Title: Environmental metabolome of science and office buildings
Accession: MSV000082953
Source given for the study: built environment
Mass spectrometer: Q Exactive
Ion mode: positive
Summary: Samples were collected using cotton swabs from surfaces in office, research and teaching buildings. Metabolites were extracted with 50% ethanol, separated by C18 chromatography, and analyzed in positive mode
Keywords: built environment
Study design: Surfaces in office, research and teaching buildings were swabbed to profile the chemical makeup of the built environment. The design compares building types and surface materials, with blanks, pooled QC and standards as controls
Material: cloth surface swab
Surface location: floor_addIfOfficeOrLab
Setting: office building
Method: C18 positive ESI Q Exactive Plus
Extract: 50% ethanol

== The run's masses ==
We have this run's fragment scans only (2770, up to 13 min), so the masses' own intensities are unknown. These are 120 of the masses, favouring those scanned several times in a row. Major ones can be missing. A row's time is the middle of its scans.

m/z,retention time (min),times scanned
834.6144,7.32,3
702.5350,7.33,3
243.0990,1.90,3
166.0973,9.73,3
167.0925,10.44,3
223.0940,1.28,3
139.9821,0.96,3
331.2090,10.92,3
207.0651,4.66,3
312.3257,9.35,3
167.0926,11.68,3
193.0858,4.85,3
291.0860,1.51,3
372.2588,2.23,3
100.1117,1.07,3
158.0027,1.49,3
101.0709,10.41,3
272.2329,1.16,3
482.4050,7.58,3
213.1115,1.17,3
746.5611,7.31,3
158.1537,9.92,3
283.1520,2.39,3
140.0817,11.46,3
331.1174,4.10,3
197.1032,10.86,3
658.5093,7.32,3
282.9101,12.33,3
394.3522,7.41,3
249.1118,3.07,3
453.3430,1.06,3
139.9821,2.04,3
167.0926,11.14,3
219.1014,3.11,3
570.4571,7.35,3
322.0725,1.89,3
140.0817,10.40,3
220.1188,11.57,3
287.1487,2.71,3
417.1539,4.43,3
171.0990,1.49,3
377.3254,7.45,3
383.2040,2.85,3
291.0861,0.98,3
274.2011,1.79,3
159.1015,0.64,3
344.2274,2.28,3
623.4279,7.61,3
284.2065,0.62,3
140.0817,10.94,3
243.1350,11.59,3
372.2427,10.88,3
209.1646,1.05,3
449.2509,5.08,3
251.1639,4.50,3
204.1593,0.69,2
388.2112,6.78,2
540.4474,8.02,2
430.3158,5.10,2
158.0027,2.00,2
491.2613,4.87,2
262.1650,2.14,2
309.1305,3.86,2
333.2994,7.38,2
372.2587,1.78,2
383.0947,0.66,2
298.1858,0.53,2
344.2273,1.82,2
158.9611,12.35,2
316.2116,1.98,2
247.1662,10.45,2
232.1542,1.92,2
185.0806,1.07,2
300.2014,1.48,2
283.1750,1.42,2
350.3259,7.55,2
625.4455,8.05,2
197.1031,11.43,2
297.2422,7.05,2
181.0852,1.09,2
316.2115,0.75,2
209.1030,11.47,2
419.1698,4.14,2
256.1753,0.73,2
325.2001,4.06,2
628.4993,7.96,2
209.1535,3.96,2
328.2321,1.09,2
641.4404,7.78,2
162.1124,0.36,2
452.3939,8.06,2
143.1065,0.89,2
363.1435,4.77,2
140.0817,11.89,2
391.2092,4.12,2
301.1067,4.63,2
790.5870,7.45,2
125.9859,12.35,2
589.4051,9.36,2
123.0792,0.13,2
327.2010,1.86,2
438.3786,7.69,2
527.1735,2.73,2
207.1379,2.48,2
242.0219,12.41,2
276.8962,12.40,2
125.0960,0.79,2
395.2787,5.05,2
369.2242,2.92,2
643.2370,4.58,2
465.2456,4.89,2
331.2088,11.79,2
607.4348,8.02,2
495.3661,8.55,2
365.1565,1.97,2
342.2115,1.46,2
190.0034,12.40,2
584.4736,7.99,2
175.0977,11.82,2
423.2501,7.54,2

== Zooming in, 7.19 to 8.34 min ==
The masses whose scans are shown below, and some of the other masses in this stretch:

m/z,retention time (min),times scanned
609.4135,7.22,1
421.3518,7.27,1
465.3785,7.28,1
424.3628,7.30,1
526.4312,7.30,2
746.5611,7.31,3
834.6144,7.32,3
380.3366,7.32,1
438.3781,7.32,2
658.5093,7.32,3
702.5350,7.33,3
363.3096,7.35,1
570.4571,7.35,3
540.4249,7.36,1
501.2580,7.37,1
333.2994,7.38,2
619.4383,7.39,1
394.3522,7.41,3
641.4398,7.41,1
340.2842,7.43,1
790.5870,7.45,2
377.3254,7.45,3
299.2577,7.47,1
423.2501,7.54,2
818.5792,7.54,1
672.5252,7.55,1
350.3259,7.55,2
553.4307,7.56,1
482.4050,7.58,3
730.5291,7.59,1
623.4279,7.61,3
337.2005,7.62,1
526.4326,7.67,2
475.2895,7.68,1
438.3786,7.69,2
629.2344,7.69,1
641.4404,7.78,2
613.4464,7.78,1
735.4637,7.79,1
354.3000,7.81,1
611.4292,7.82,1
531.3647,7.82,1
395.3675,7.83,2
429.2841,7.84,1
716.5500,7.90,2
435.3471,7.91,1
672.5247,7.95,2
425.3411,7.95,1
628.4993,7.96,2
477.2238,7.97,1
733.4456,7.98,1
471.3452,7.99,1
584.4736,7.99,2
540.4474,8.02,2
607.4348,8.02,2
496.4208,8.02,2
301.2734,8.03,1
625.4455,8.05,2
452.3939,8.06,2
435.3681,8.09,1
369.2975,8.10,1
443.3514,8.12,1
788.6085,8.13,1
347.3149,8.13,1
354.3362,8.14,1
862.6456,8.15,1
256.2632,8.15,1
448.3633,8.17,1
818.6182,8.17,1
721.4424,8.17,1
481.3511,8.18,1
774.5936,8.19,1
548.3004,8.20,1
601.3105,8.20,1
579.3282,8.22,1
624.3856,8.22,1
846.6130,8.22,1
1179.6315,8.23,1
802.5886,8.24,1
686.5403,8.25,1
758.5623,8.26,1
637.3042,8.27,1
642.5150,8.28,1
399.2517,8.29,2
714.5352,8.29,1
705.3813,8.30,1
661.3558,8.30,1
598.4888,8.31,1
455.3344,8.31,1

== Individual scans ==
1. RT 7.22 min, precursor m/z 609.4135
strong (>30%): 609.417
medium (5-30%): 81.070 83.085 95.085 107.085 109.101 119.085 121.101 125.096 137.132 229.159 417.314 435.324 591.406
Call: Best ion formula, uncertain: C38H57O6+.
Fragment ions: 81.070 C6H9+ | 83.085 C6H11+ | 95.085 C7H11+ | 107.085 C8H11+ | 109.101 C8H13+ | 119.085 C9H11+ | 121.101 C9H13+ | 125.096 C8H13O+ | 137.132 C10H17+ | 229.159 C16H21O+ | 417.314 C30H41O+ | 435.324 C30H43O2+ | 591.406 C38H55O5+ | 609.417 precursor

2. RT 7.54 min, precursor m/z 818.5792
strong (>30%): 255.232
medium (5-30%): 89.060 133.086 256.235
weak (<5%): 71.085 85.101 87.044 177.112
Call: [M+NH4]+ of C40H80O15; probably CCCCCCCCCCCCCC(=O)OCCOCCOCCOCCOCCOCCOCCOCCOCCOCCOCCOCCOCCO or a near isomer.
Fragment ions: 89.060 C4H9O2+ | 133.086 C6H13O3+ | 177.112 C8H17O4+ | 255.232 C16H31O2+

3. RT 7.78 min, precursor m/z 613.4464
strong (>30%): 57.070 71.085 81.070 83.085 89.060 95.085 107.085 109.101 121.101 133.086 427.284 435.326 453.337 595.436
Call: Best ion formula, uncertain: C38H61O6+.
Fragment ions: 57.070 C4H9+ | 71.085 C5H11+ | 81.070 C6H9+ | 83.085 C6H11+ | 95.085 C7H11+ | 107.085 C8H11+ | 109.101 C8H13+ | 121.101 C9H13+ | 427.284 C27H39O4+ | 435.326 C30H43O2+ | 453.337 C30H45O3+ | 595.436 C38H59O5+

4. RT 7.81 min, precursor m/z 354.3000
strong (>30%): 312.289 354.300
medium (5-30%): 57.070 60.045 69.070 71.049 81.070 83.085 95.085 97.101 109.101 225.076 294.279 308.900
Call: Ion C21H40NO3+, likely [M+H]+ of C21H39NO3; structure open.
Fragment ions: 57.070 C4H9+ | 60.045 C2H6NO+ | 69.070 C5H9+ | 71.049 C4H7O+ | 81.070 C6H9+ | 83.085 C6H11+ | 95.085 C7H11+ | 97.101 C7H13+ | 109.101 C8H13+ | 294.279 C19H36NO+ | 312.289 C19H38NO2+ | 354.300 precursor

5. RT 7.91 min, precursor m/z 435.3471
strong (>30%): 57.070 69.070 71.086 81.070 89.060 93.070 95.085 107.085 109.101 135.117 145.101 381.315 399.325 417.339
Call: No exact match. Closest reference: cholestan-6-oxo-3,5-diol (LMST01010126), CC(C)CCCC(C)C1CCC2C3CC(=O)C4(O)CC(O)CCC4(C)C3CCC12C ([M+H-H2O]+ 401.3414), shifted by +34.0055 (+H2O2). That gives C27H47O4+. The scaffold is a hypothesis.
Fragment ions: 57.070 C4H9+ | 69.070 C5H9+ | 71.086 C5H11+ | 81.070 C6H9+ | 93.070 C7H9+ | 95.085 C7H11+ | 107.085 C8H11+ | 109.101 C8H13+ | 135.117 C10H15+ | 145.101 C11H13+ | 399.325 C27H43O2+

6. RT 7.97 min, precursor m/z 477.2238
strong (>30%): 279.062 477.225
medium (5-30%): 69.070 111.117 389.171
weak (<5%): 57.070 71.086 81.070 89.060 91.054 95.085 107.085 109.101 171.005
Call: Ion C27H34NaO6+, likely [M+Na]+ of C27H34O6; structure open. Likely class: Benzene and substituted derivatives.
Candidates for C27H34O6 [M+Na]+, with the chance of each: 0.52 CC(C)C(=O)OCC(C)(C)C(OC(=O)c1ccccc1C(=O)OCc1ccccc1)C(C)C | 0.06 CCCC(=O)OCC(C)(C)C(OC(=O)c1ccccc1C(=O)OCc1ccccc1)C(C)C | 0.42 other
Fragment ions: 57.070 C4H9+ | 69.070 C5H9+ | 71.086 C5H11+ | 81.070 C6H9+ | 91.054 C7H7+ | 95.085 C7H11+ | 107.085 C8H11+ | 109.101 C8H13+ | 111.117 C8H15+ | 279.062 C15H12NaO4+ | 389.171 C23H26NaO4+ | 477.225 precursor

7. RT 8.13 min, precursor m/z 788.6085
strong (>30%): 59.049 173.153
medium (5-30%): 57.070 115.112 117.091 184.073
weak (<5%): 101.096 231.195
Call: Ion C40H86NO13+, likely [M+NH4]+ of C40H82O13; structure open.
Candidates for C40H82O13 [M+NH4]+, with the chance of each: 0.40 CCCCOCC(C)OCC(C)OCC(C)OCC(C)OCC(C)OCC(C)OCC(C)OCC(C)OCC(C)OCC(C)OCC(C)OCC(C)O | 0.26 CCCCOC(C)COC(C)COC(C)COC(C)COC(C)COC(C)COC(C)COC(C)COC(C)COC(C)COC(C)COC(C)CO | 0.34 other
Fragment ions: 57.070 C4H9+ | 59.049 C3H7O+ | 115.112 C7H15O+ | 117.091 C6H13O2+ | 173.153 C10H21O2+ | 231.195 C13H27O3+

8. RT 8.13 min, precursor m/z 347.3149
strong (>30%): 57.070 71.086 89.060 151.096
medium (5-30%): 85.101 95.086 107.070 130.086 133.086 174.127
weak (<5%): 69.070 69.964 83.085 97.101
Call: [M+H]+ of C20H42O4; probably 2-[2-(2-tetradecoxyethoxy)ethoxy]ethanol, CCCCCCCCCCCCCCOCCOCCOCCO or a near isomer. Likely class: Organooxygen compounds.
Fragment ions: 57.070 C4H9+ | 69.070 C5H9+ | 71.086 C5H11+ | 83.085 C6H11+ | 85.101 C6H13+ | 95.086 C7H11+ | 97.101 C7H13+ | 107.070 C4H11O3+ | 151.096 C6H15O4+

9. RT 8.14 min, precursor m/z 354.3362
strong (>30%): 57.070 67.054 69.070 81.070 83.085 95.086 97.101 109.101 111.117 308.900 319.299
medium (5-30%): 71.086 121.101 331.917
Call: Ion formula C22H44NO2+; adduct and structure open.
Fragment ions: 57.070 C4H9+ | 67.054 C5H7+ | 69.070 C5H9+ | 71.086 C5H11+ | 81.070 C6H9+ | 83.085 C6H11+ | 95.086 C7H11+ | 97.101 C7H13+ | 109.101 C8H13+ | 111.117 C8H15+ | 121.101 C9H13+ | 319.299 C22H39O+

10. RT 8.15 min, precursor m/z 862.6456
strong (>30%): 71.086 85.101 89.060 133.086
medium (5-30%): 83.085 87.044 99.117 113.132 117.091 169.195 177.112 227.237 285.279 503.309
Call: Ion C43H92NO15+, likely [M+NH4]+ of C43H88O15; structure open.
Candidates for C43H88O15 [M+NH4]+, with the chance of each: 0.15 CCCCCCCCCCCCOCC(C)OCC(C)OCC(C)OCCOCCOCCOCCOCCOCCOCCOCCOCCOCCOCCO (in silico) | 0.85 other
Fragment ions: 71.086 C5H11+ | 83.085 C6H11+ | 85.101 C6H13+ | 87.044 C4H7O2+ | 89.060 C4H9O2+ | 99.117 C7H15+ | 113.132 C8H17+ | 117.091 C6H13O2+ | 133.086 C6H13O3+ | 169.195 C12H25+ | 177.112 C8H17O4+ | 227.237 C15H31O+ | 285.279 C18H37O2+

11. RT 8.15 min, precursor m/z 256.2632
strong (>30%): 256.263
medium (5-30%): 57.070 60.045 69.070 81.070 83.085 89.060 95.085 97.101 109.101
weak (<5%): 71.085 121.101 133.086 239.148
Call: Ion C16H34NO+, likely [M+H]+ of C16H33NO; structure open.
Fragment ions: 57.070 C4H9+ | 60.045 C2H6NO+ | 69.070 C5H9+ | 71.085 C5H11+ | 81.070 C6H9+ | 83.085 C6H11+ | 95.085 C7H11+ | 97.101 C7H13+ | 109.101 C8H13+ | 121.101 C9H13+ | 256.263 precursor

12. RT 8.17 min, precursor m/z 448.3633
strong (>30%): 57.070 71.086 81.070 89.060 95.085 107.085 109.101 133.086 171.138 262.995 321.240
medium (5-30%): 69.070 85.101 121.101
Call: Best ion formula, uncertain: C24H50NO6+. Another ion of the same compound would help confirm this.
Fragment ions: 57.070 C4H9+ | 69.070 C5H9+ | 71.086 C5H11+ | 81.070 C6H9+ | 85.101 C6H13+ | 95.085 C7H11+ | 107.085 C8H11+ | 109.101 C8H13+ | 121.101 C9H13+ | 171.138 C10H19O2+

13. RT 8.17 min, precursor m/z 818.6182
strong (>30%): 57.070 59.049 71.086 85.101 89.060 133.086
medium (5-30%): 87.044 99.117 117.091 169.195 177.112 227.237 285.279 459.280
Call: Ion C41H88NO14+, likely [M+NH4]+ of C41H84O14; structure open. Likely class: Organooxygen compounds.
Candidates for C41H84O14 [M+NH4]+, with the chance of each: 0.18 CCCCCCCCCCCCOCC(C)OCC(C)OCC(C)OCCOCCOCCOCCOCCOCCOCCOCCOCCOCCO (in silico) | 0.05 CCCCCCCCCCCCCCCOCCOCCOCCOCCOCCOCCOCCOCCOCCOCCOCCOCCOCCO | 0.77 other
Fragment ions: 57.070 C4H9+ | 59.049 C3H7O+ | 71.086 C5H11+ | 85.101 C6H13+ | 87.044 C4H7O2+ | 89.060 C4H9O2+ | 99.117 C7H15+ | 117.091 C6H13O2+ | 133.086 C6H13O3+ | 169.195 C12H25+ | 177.112 C8H17O4+ | 227.237 C15H31O+ | 285.279 C18H37O2+ | 459.280 C20H43O11+

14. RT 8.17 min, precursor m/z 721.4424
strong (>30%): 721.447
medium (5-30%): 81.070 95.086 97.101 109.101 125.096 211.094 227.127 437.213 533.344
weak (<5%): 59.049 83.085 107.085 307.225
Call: By mass alone: 125.096 C8H13O+, 109.101 C8H13+, 107.085 C8H11+, 97.101 C7H13+, 95.086 C7H11+, 83.085 C6H11+, 81.070 C6H9+, 59.049 C3H7O+.

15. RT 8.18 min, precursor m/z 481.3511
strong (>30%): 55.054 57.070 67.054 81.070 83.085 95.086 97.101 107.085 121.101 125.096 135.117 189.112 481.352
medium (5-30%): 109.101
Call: Best ion formula, uncertain: C28H49O6+.
Fragment ions: 55.054 C4H7+ | 57.070 C4H9+ | 67.054 C5H7+ | 81.070 C6H9+ | 83.085 C6H11+ | 95.086 C7H11+ | 97.101 C7H13+ | 107.085 C8H11+ | 109.101 C8H13+ | 121.101 C9H13+ | 125.096 C8H13O+ | 135.117 C10H15+ | 189.112 C9H17O4+ | 481.352 precursor

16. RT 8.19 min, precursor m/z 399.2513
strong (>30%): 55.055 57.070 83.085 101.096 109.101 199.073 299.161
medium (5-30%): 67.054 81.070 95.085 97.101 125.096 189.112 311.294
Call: Tentatively Tri(butoxyethyl)phosphate, CCCCOCCOP(=O)(OCCOCCCC)OCCOCCCC (C18H39O7P, [M+H]+).
Candidates for C18H39O7P [M+H]+, with the chance of each: 0.67 Tri(butoxyethyl)phosphate, CCCCOCCOP(=O)(OCCOCCCC)OCCOCCCC | 0.03 tris[2-(2-methylpropoxy)ethyl] phosphate, CC(C)COCCOP(=O)(OCCOCC(C)C)OCCOCC(C)C | 0.03 tris(2-butan-2-yloxyethyl) phosphate, CCC(C)OCCOP(=O)(OCCOC(C)CC)OCCOC(C)CC | 0.27 other
Fragment ions: 55.055 C4H7+ | 57.070 C4H9+ | 67.054 C5H7+ | 81.070 C6H9+ | 83.085 C6H11+ | 95.085 C7H11+ | 97.101 C7H13+ | 101.096 C6H13O+ | 109.101 C8H13+ | 125.096 C8H13O+ | 189.112 C9H17O4+ | 199.073 C6H16O5P+ | 299.161 C12H28O6P+

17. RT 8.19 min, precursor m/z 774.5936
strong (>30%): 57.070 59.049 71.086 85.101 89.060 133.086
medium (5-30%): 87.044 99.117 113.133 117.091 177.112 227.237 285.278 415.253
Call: Ion C39H84NO13+, likely [M+NH4]+ of C39H80O13; structure open.
Candidates for C39H80O13 [M+NH4]+, with the chance of each: 0.08 CCCCCCCCCCCCCCCOCCOCCOCCOCCOCCOCCOCCOCCOCCOCCOCCOCCO | 0.03 CCCCCCCCCCCCCOCC(C)OCC(C)OCCOCCOCCOCCOCCOCCOCCOCCOCCOCCO (in silico) | 0.03 CCCCCCCCCCCCOCC(C)OCC(C)OCC(C)OCCOCCOCCOCCOCCOCCOCCOCCOCCO (in silico) | 0.86 other
Fragment ions: 57.070 C4H9+ | 59.049 C3H7O+ | 71.086 C5H11+ | 85.101 C6H13+ | 87.044 C4H7O2+ | 89.060 C4H9O2+ | 99.117 C7H15+ | 113.133 C8H17+ | 117.091 C6H13O2+ | 133.086 C6H13O3+ | 177.112 C8H17O4+ | 227.237 C15H31O+ | 285.278 C18H37O2+ | 415.253 C18H39O10+

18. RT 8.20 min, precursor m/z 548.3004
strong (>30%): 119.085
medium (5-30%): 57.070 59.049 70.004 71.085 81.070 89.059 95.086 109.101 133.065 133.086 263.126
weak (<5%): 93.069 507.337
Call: Best ion formula, uncertain: C33H42NO6+.
Fragment ions: 57.070 C4H9+ | 59.049 C3H7O+ | 71.085 C5H11+ | 81.070 C6H9+ | 93.069 C7H9+ | 95.086 C7H11+ | 109.101 C8H13+ | 119.085 C9H11+ | 133.065 C9H9O+

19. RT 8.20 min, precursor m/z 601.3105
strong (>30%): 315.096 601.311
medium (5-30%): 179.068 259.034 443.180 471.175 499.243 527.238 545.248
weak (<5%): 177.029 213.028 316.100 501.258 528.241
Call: Ion C28H51NaO10P+, likely [M+Na]+ of C28H51O10P; structure open.
Fragment ions: 177.029 C4H11NaO4P+ | 179.068 C8H12NaO3+ | 213.028 C7H11NaO4P+ | 259.034 C8H13NaO6P+ | 315.096 C12H21NaO6P+ | 443.180 C19H33NaO8P+ | 471.175 C20H33NaO9P+ | 499.243 C23H41NaO8P+ | 501.258 C23H43NaO8P+ | 527.238 C24H41NaO9P+ | 545.248 C24H43NaO10P+ | 601.311 precursor

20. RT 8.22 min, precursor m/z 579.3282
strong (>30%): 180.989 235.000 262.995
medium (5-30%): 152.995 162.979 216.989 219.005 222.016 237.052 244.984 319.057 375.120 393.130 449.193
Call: Appears at about the same time as scan 19, and together they fit one molecule, C28H51O10P, as [M+Na]+ there and [M+H]+ here. That would make the ion C28H52O10P+.
Fragment ions: 152.995 C3H6O5P+ | 162.979 C4H4O5P+ | 180.989 C4H6O6P+ | 216.989 C7H6O6P+ | 219.005 C7H8O6P+ | 235.000 C7H8O7P+ | 237.052 C8H14O6P+ | 244.984 C8H6O7P+ | 262.995 C8H8O8P+ | 393.130 C16H26O9P+ | 449.193 C20H34O9P+

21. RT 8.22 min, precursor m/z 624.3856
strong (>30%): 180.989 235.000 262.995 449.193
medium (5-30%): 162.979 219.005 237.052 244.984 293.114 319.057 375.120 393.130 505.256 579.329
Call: Best ion formula, uncertain: C30H59NO10P+.
Fragment ions: 162.979 C4H4O5P+ | 180.989 C4H6O6P+ | 219.005 C7H8O6P+ | 235.000 C7H8O7P+ | 237.052 C8H14O6P+ | 244.984 C8H6O7P+ | 262.995 C8H8O8P+ | 293.114 C12H22O6P+ | 319.057 C12H16O8P+ | 579.329 C28H52O10P+

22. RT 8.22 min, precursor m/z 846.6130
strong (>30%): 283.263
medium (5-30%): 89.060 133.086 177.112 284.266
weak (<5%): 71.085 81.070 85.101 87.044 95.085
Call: [M+NH4]+ of C42H84O15; probably CCCCCCCCCCCCCCCC(=O)OCCOCCOCCOCCOCCOCCOCCOCCOCCOCCOCCOCCOCCO or a near isomer. Likely class: Fatty Acyls.
Fragment ions: 71.085 C5H11+ | 87.044 C4H7O2+ | 89.060 C4H9O2+ | 133.086 C6H13O3+ | 177.112 C8H17O4+ | 283.263 C18H35O2+

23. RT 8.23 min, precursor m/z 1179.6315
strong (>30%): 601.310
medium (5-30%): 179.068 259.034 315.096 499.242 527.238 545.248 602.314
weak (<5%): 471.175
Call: Appears at about the same time as scan 19, and the two masses fit one molecule, C28H51O10P, as [M+Na]+ there and [2M+Na]+ here. The ion is then C56H102NaO20P2+.

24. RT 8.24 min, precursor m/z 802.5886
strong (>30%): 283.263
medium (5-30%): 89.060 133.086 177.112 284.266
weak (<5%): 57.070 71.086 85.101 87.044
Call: [M+NH4]+ of C40H80O14; probably CCCCCCCCCCCCCCCC(=O)OCCOCCOCCOCCOCCOCCOCCOCCOCCOCCOCCOCCO or a near isomer. Likely class: Fatty Acyls.
Fragment ions: 71.086 C5H11+ | 89.060 C4H9O2+ | 133.086 C6H13O3+ | 177.112 C8H17O4+ | 283.263 C18H35O2+

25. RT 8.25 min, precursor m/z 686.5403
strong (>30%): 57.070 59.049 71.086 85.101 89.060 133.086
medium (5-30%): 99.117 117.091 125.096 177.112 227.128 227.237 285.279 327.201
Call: Ion C35H76NO11+, likely [M+NH4]+ of C35H72O11; structure open. Likely class: Organooxygen compounds.
Candidates for C35H72O11 [M+NH4]+, with the chance of each: 0.20 CCCCCCCCCCOCC(C)OCC(C)OCC(C)OCC(C)OCC(C)OCCOCCOCCOCCOCCO (in silico) | 0.80 other
Fragment ions: 57.070 C4H9+ | 59.049 C3H7O+ | 71.086 C5H11+ | 85.101 C6H13+ | 89.060 C4H9O2+ | 99.117 C7H15+ | 117.091 C6H13O2+ | 125.096 C8H13O+ | 133.086 C6H13O3+ | 177.112 C8H17O4+ | 227.128 C12H19O4+ | 227.237 C15H31O+ | 285.279 C18H37O2+ | 327.201 C14H31O8+

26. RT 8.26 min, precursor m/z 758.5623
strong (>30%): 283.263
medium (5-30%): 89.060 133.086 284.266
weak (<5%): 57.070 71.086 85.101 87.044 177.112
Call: Tentatively CCCCCCCCCCCCCCCC(=O)OCCOCCOCCOCCOCCOCCOCCOCCOCCOCCOCCO or a related isomer (C38H76O13, [M+NH4]+).
Fragment ions: 71.086 C5H11+ | 89.060 C4H9O2+ | 133.086 C6H13O3+ | 177.112 C8H17O4+ | 283.263 C18H35O2+

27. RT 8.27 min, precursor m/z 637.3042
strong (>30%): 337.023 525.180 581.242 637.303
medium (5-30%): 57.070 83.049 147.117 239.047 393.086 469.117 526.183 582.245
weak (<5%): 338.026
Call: Best ion formula, uncertain: C33H51O8P2+.
Candidates for C33H50O8P2 [M+H]+, with the chance of each: 0.47 CC(C)(C)c1ccc(OP2(=O)OCC3(CO2)COP(=O)(Oc2ccc(C(C)(C)C)cc2C(C)(C)C)OC3)c(C(C)(C)C)c1 | 0.53 other
Fragment ions: 57.070 C4H9+ | 83.049 C5H7O+ | 147.117 C11H15+ | 239.047 C11H12O4P+ | 337.023 C11H15O8P2+ | 393.086 C15H23O8P2+ | 469.117 C21H27O8P2+ | 525.180 C25H35O8P2+ | 581.242 C29H43O8P2+ | 637.303 precursor

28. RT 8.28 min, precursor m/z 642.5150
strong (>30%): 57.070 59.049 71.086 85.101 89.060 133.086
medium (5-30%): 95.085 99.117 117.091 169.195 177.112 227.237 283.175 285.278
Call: Ion C33H72NO10+, likely [M+NH4]+ of C33H68O10; structure open. Likely class: Organooxygen compounds.
Candidates for C33H68O10 [M+NH4]+, with the chance of each: 0.15 CCCCCCCCCCCCOCC(C)OCC(C)OCC(C)OCCOCCOCCOCCOCCOCCO | 0.06 CCCCCCCCCCCCCOCC(C)OCC(C)OCCOCCOCCOCCOCCOCCOCCO | 0.79 other
Fragment ions: 57.070 C4H9+ | 59.049 C3H7O+ | 71.086 C5H11+ | 85.101 C6H13+ | 89.060 C4H9O2+ | 95.085 C7H11+ | 99.117 C7H15+ | 117.091 C6H13O2+ | 133.086 C6H13O3+ | 169.195 C12H25+ | 177.112 C8H17O4+ | 227.237 C15H31O+ | 283.175 C12H27O7+ | 285.278 C18H37O2+

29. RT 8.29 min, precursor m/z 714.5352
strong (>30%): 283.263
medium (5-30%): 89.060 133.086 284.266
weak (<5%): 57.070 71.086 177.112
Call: Tentatively CCCCCCCCCCCCCCCC(=O)OCCOCCOCCOCCOCCOCCOCCOCCOCCOCCO or a related isomer (C36H72O12, [M+NH4]+). Likely class: Fatty Acyls.
Fragment ions: 89.060 C4H9O2+ | 133.086 C6H13O3+ | 177.112 C8H17O4+ | 283.263 C18H35O2+

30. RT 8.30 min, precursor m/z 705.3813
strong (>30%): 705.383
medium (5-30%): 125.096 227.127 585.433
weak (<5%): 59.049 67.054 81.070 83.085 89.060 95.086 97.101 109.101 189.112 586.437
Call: By mass alone: 125.096 C8H13O+, 109.101 C8H13+, 97.101 C7H13+, 95.086 C7H11+, 89.060 C4H9O2+, 83.085 C6H11+, 81.070 C6H9+, 67.054 C5H7+, 59.049 C3H7O+.

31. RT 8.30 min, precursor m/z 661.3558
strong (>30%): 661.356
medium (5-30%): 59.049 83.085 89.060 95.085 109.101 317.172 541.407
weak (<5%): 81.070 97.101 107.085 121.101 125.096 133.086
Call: By mass alone: 133.086 C6H13O3+, 125.096 C8H13O+, 121.101 C9H13+, 109.101 C8H13+, 107.085 C8H11+, 97.101 C7H13+, 95.085 C7H11+, 89.060 C4H9O2+, 83.085 C6H11+, 81.070 C6H9+, 59.049 C3H7O+.

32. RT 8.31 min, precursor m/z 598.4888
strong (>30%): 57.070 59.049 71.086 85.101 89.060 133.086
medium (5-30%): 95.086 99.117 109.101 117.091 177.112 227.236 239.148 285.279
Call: Ion C31H68NO9+, likely [M+NH4]+ of C31H64O9; structure open. Likely class: Organooxygen compounds.
Candidates for C31H64O9 [M+NH4]+, with the chance of each: 0.20 CCCCCCCCCCCCOCC(C)OCC(C)OCC(C)OCCOCCOCCOCCOCCO | 0.12 CCCCCCCCCCCCCCCOCCOCCOCCOCCOCCOCCOCCOCCO | 0.06 CCCCCCCCCCCCCOCC(C)OCC(C)OCCOCCOCCOCCOCCOCCO | 0.62 other
Fragment ions: 57.070 C4H9+ | 59.049 C3H7O+ | 71.086 C5H11+ | 85.101 C6H13+ | 95.086 C7H11+ | 99.117 C7H15+ | 109.101 C8H13+ | 117.091 C6H13O2+ | 227.236 C15H31O+ | 239.148 C10H23O6+ | 285.279 C18H37O2+

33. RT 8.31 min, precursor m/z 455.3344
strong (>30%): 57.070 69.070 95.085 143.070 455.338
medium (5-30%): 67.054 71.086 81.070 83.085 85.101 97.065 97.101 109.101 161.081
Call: By mass alone: 161.081 C7H13O4+, 143.070 C7H11O3+, 109.101 C8H13+, 97.101 C7H13+, 97.065 C6H9O+, 95.085 C7H11+, 85.101 C6H13+, 83.085 C6H11+, 81.070 C6H9+, 71.086 C5H11+, 69.070 C5H9+, 67.054 C5H7+, 57.070 C4H9+. Formula candidates: C24H48NaO6+ 0.09. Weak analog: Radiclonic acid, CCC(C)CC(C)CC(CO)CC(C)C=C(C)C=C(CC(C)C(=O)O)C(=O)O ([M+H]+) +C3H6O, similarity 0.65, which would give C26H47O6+.

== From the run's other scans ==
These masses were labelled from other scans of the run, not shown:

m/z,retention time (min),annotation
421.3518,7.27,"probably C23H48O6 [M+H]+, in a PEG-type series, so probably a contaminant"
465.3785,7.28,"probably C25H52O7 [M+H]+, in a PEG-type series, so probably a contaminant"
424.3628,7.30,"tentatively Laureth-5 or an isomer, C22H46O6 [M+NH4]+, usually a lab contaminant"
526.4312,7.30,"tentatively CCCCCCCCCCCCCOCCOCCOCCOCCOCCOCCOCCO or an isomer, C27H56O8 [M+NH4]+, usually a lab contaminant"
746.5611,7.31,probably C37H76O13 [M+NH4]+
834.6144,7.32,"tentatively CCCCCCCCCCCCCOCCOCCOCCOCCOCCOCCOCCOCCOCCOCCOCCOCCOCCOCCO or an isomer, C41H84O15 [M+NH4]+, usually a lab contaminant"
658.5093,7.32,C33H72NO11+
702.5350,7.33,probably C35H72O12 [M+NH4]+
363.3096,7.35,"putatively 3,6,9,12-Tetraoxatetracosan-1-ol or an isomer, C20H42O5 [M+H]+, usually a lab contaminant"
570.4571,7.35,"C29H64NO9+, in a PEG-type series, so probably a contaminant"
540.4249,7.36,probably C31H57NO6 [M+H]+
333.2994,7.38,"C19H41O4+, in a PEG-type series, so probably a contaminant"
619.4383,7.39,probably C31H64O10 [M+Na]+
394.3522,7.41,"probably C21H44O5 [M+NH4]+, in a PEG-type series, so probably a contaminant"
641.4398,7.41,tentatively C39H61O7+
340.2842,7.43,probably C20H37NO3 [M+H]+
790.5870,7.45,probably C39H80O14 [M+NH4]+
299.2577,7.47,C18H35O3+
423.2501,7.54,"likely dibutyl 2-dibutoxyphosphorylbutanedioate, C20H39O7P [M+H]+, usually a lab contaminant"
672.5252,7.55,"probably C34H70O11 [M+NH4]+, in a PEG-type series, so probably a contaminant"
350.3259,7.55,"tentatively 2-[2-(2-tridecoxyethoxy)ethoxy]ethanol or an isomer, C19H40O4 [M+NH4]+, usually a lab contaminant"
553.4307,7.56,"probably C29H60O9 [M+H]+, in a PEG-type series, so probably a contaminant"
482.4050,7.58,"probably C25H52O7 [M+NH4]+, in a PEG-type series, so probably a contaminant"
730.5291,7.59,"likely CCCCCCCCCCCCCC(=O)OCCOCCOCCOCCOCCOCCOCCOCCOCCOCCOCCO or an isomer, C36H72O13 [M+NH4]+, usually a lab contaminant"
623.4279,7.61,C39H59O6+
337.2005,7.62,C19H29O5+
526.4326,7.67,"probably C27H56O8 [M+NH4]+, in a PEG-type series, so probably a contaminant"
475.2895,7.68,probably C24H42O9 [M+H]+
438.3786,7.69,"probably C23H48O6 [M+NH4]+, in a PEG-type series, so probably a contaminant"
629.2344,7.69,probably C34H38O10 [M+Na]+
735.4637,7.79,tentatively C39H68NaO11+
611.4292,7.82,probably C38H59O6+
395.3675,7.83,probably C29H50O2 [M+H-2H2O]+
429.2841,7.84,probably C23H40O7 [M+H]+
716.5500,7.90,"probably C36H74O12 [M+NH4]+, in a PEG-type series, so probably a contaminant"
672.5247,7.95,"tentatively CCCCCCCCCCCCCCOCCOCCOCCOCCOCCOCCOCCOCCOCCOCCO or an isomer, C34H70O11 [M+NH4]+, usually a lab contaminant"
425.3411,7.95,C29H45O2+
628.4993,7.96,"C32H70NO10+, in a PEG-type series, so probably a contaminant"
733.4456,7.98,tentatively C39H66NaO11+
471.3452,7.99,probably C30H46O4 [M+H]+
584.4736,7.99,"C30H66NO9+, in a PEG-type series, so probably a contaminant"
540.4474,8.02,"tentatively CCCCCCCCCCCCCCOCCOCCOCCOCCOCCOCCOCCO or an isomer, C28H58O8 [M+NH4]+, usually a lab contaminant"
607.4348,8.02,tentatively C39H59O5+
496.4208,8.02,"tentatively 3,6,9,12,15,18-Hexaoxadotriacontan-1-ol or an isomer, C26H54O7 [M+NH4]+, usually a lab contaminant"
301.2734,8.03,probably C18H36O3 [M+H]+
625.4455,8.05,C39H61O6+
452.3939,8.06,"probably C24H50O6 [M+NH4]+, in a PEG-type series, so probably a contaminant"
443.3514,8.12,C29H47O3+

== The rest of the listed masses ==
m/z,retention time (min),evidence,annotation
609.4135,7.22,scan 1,tentatively C38H57O6+
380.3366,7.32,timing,"probably [M+NH4]+ of the molecule that gives 363.3096 (putatively 3,6,9,12-Tetraoxatetracosan-1-ol or an isomer), usually a lab contaminant"
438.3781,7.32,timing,"probably [M+NH4]+ of the molecule that gives 421.3518 (C23H48O6), in a PEG-type series, so probably a contaminant"
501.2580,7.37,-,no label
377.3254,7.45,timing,"probably [M+H]+ of the molecule that gives 394.3522 (C21H44O5), in a PEG-type series, so probably a contaminant"
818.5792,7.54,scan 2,"likely CCCCCCCCCCCCCC(=O)OCCOCCOCCOCCOCCOCCOCCOCCOCCOCCOCCOCCOCCO or an isomer, C40H80O15 [M+NH4]+, usually a lab contaminant"
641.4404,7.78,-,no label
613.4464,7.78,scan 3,tentatively C38H61O6+
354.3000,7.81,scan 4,probably C21H39NO3 [M+H]+
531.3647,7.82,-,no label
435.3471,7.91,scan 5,C27H47O4+
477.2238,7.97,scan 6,probably C27H34O6 [M+Na]+
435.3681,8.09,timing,"probably [M+H]+ of the molecule that gives 452.3939 (C24H50O6), in a PEG-type series, so probably a contaminant"
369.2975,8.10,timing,"probably [M+Na]+ of the molecule that gives 347.3149 (likely 2-[2-(2-tetradecoxyethoxy)ethoxy]ethanol or an isomer), usually a lab contaminant"
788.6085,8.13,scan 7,probably C40H82O13 [M+NH4]+
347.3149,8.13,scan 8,"likely 2-[2-(2-tetradecoxyethoxy)ethoxy]ethanol or an isomer, C20H42O4 [M+H]+, usually a lab contaminant"
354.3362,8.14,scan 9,C22H44NO2+
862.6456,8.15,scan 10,"probably C43H88O15 [M+NH4]+, in a PEG-type series, so probably a contaminant"
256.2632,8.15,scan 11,probably C16H33NO [M+H]+
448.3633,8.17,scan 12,tentatively C24H50NO6+
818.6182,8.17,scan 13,"probably C41H84O14 [M+NH4]+, in a PEG-type series, so probably a contaminant"
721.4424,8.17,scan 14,no label
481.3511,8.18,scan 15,tentatively C28H49O6+
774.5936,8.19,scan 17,"probably C39H80O13 [M+NH4]+, in a PEG-type series, so probably a contaminant"
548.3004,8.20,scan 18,tentatively C33H42NO6+
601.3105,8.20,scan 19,probably C28H51O10P [M+Na]+
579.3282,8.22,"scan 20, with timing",probably [M+H]+ of the molecule that gives 601.3105 (C28H51O10P)
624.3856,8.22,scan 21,tentatively C30H59NO10P+
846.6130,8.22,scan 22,"likely CCCCCCCCCCCCCCCC(=O)OCCOCCOCCOCCOCCOCCOCCOCCOCCOCCOCCOCCOCCO or an isomer, C42H84O15 [M+NH4]+, usually a lab contaminant"
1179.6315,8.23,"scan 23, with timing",probably [2M+Na]+ of the molecule that gives 601.3105 (C28H51O10P)
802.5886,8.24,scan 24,"likely CCCCCCCCCCCCCCCC(=O)OCCOCCOCCOCCOCCOCCOCCOCCOCCOCCOCCOCCO or an isomer, C40H80O14 [M+NH4]+, usually a lab contaminant"
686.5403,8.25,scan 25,"probably C35H72O11 [M+NH4]+, in a PEG-type series, so probably a contaminant"
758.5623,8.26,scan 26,"tentatively CCCCCCCCCCCCCCCC(=O)OCCOCCOCCOCCOCCOCCOCCOCCOCCOCCOCCO or an isomer, C38H76O13 [M+NH4]+, usually a lab contaminant"
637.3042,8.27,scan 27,tentatively C33H51O8P2+
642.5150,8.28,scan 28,"probably C33H68O10 [M+NH4]+, in a PEG-type series, so probably a contaminant"
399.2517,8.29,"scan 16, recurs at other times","tentatively Tri(butoxyethyl)phosphate, C18H39O7P [M+H]+, usually a lab contaminant (perhaps background, or a peak's tail)"
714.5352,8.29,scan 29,"tentatively CCCCCCCCCCCCCCCC(=O)OCCOCCOCCOCCOCCOCCOCCOCCOCCOCCO or an isomer, C36H72O12 [M+NH4]+, usually a lab contaminant"
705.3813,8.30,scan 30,no label
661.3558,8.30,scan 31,no label
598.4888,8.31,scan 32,"probably C31H64O9 [M+NH4]+, in a PEG-type series, so probably a contaminant"
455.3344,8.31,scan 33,no label

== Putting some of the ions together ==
- At 7.27 min, 2 masses probably come from one molecule, C23H48O6, in a PEG-type series, so probably a contaminant: 421.3518 [M+H]+ and 438.3781 [M+NH4]+.
- At 7.35 min, 2 masses probably come from one molecule, putatively 3,6,9,12-Tetraoxatetracosan-1-ol or an isomer (C20H42O5), usually a lab contaminant: 363.3096 [M+H]+ and 380.3366 [M+NH4]+.
- At 7.41 min, 2 masses probably come from one molecule, C21H44O5, in a PEG-type series, so probably a contaminant: 394.3522 [M+NH4]+ and 377.3254 [M+H]+.
- At 8.06 min, 2 masses probably come from one molecule, C24H50O6, in a PEG-type series, so probably a contaminant: 452.3939 [M+NH4]+ and 435.3681 [M+H]+.
- At 8.13 min, 2 masses probably come from one molecule, likely 2-[2-(2-tetradecoxyethoxy)ethoxy]ethanol or an isomer (C20H42O4), usually a lab contaminant: 347.3149 [M+H]+ and 369.2975 [M+Na]+.
- At 8.20 min, 3 masses probably come from one molecule, C28H51O10P: 601.3105 [M+Na]+, 579.3282 [M+H]+ and 1179.6315 [2M+Na]+.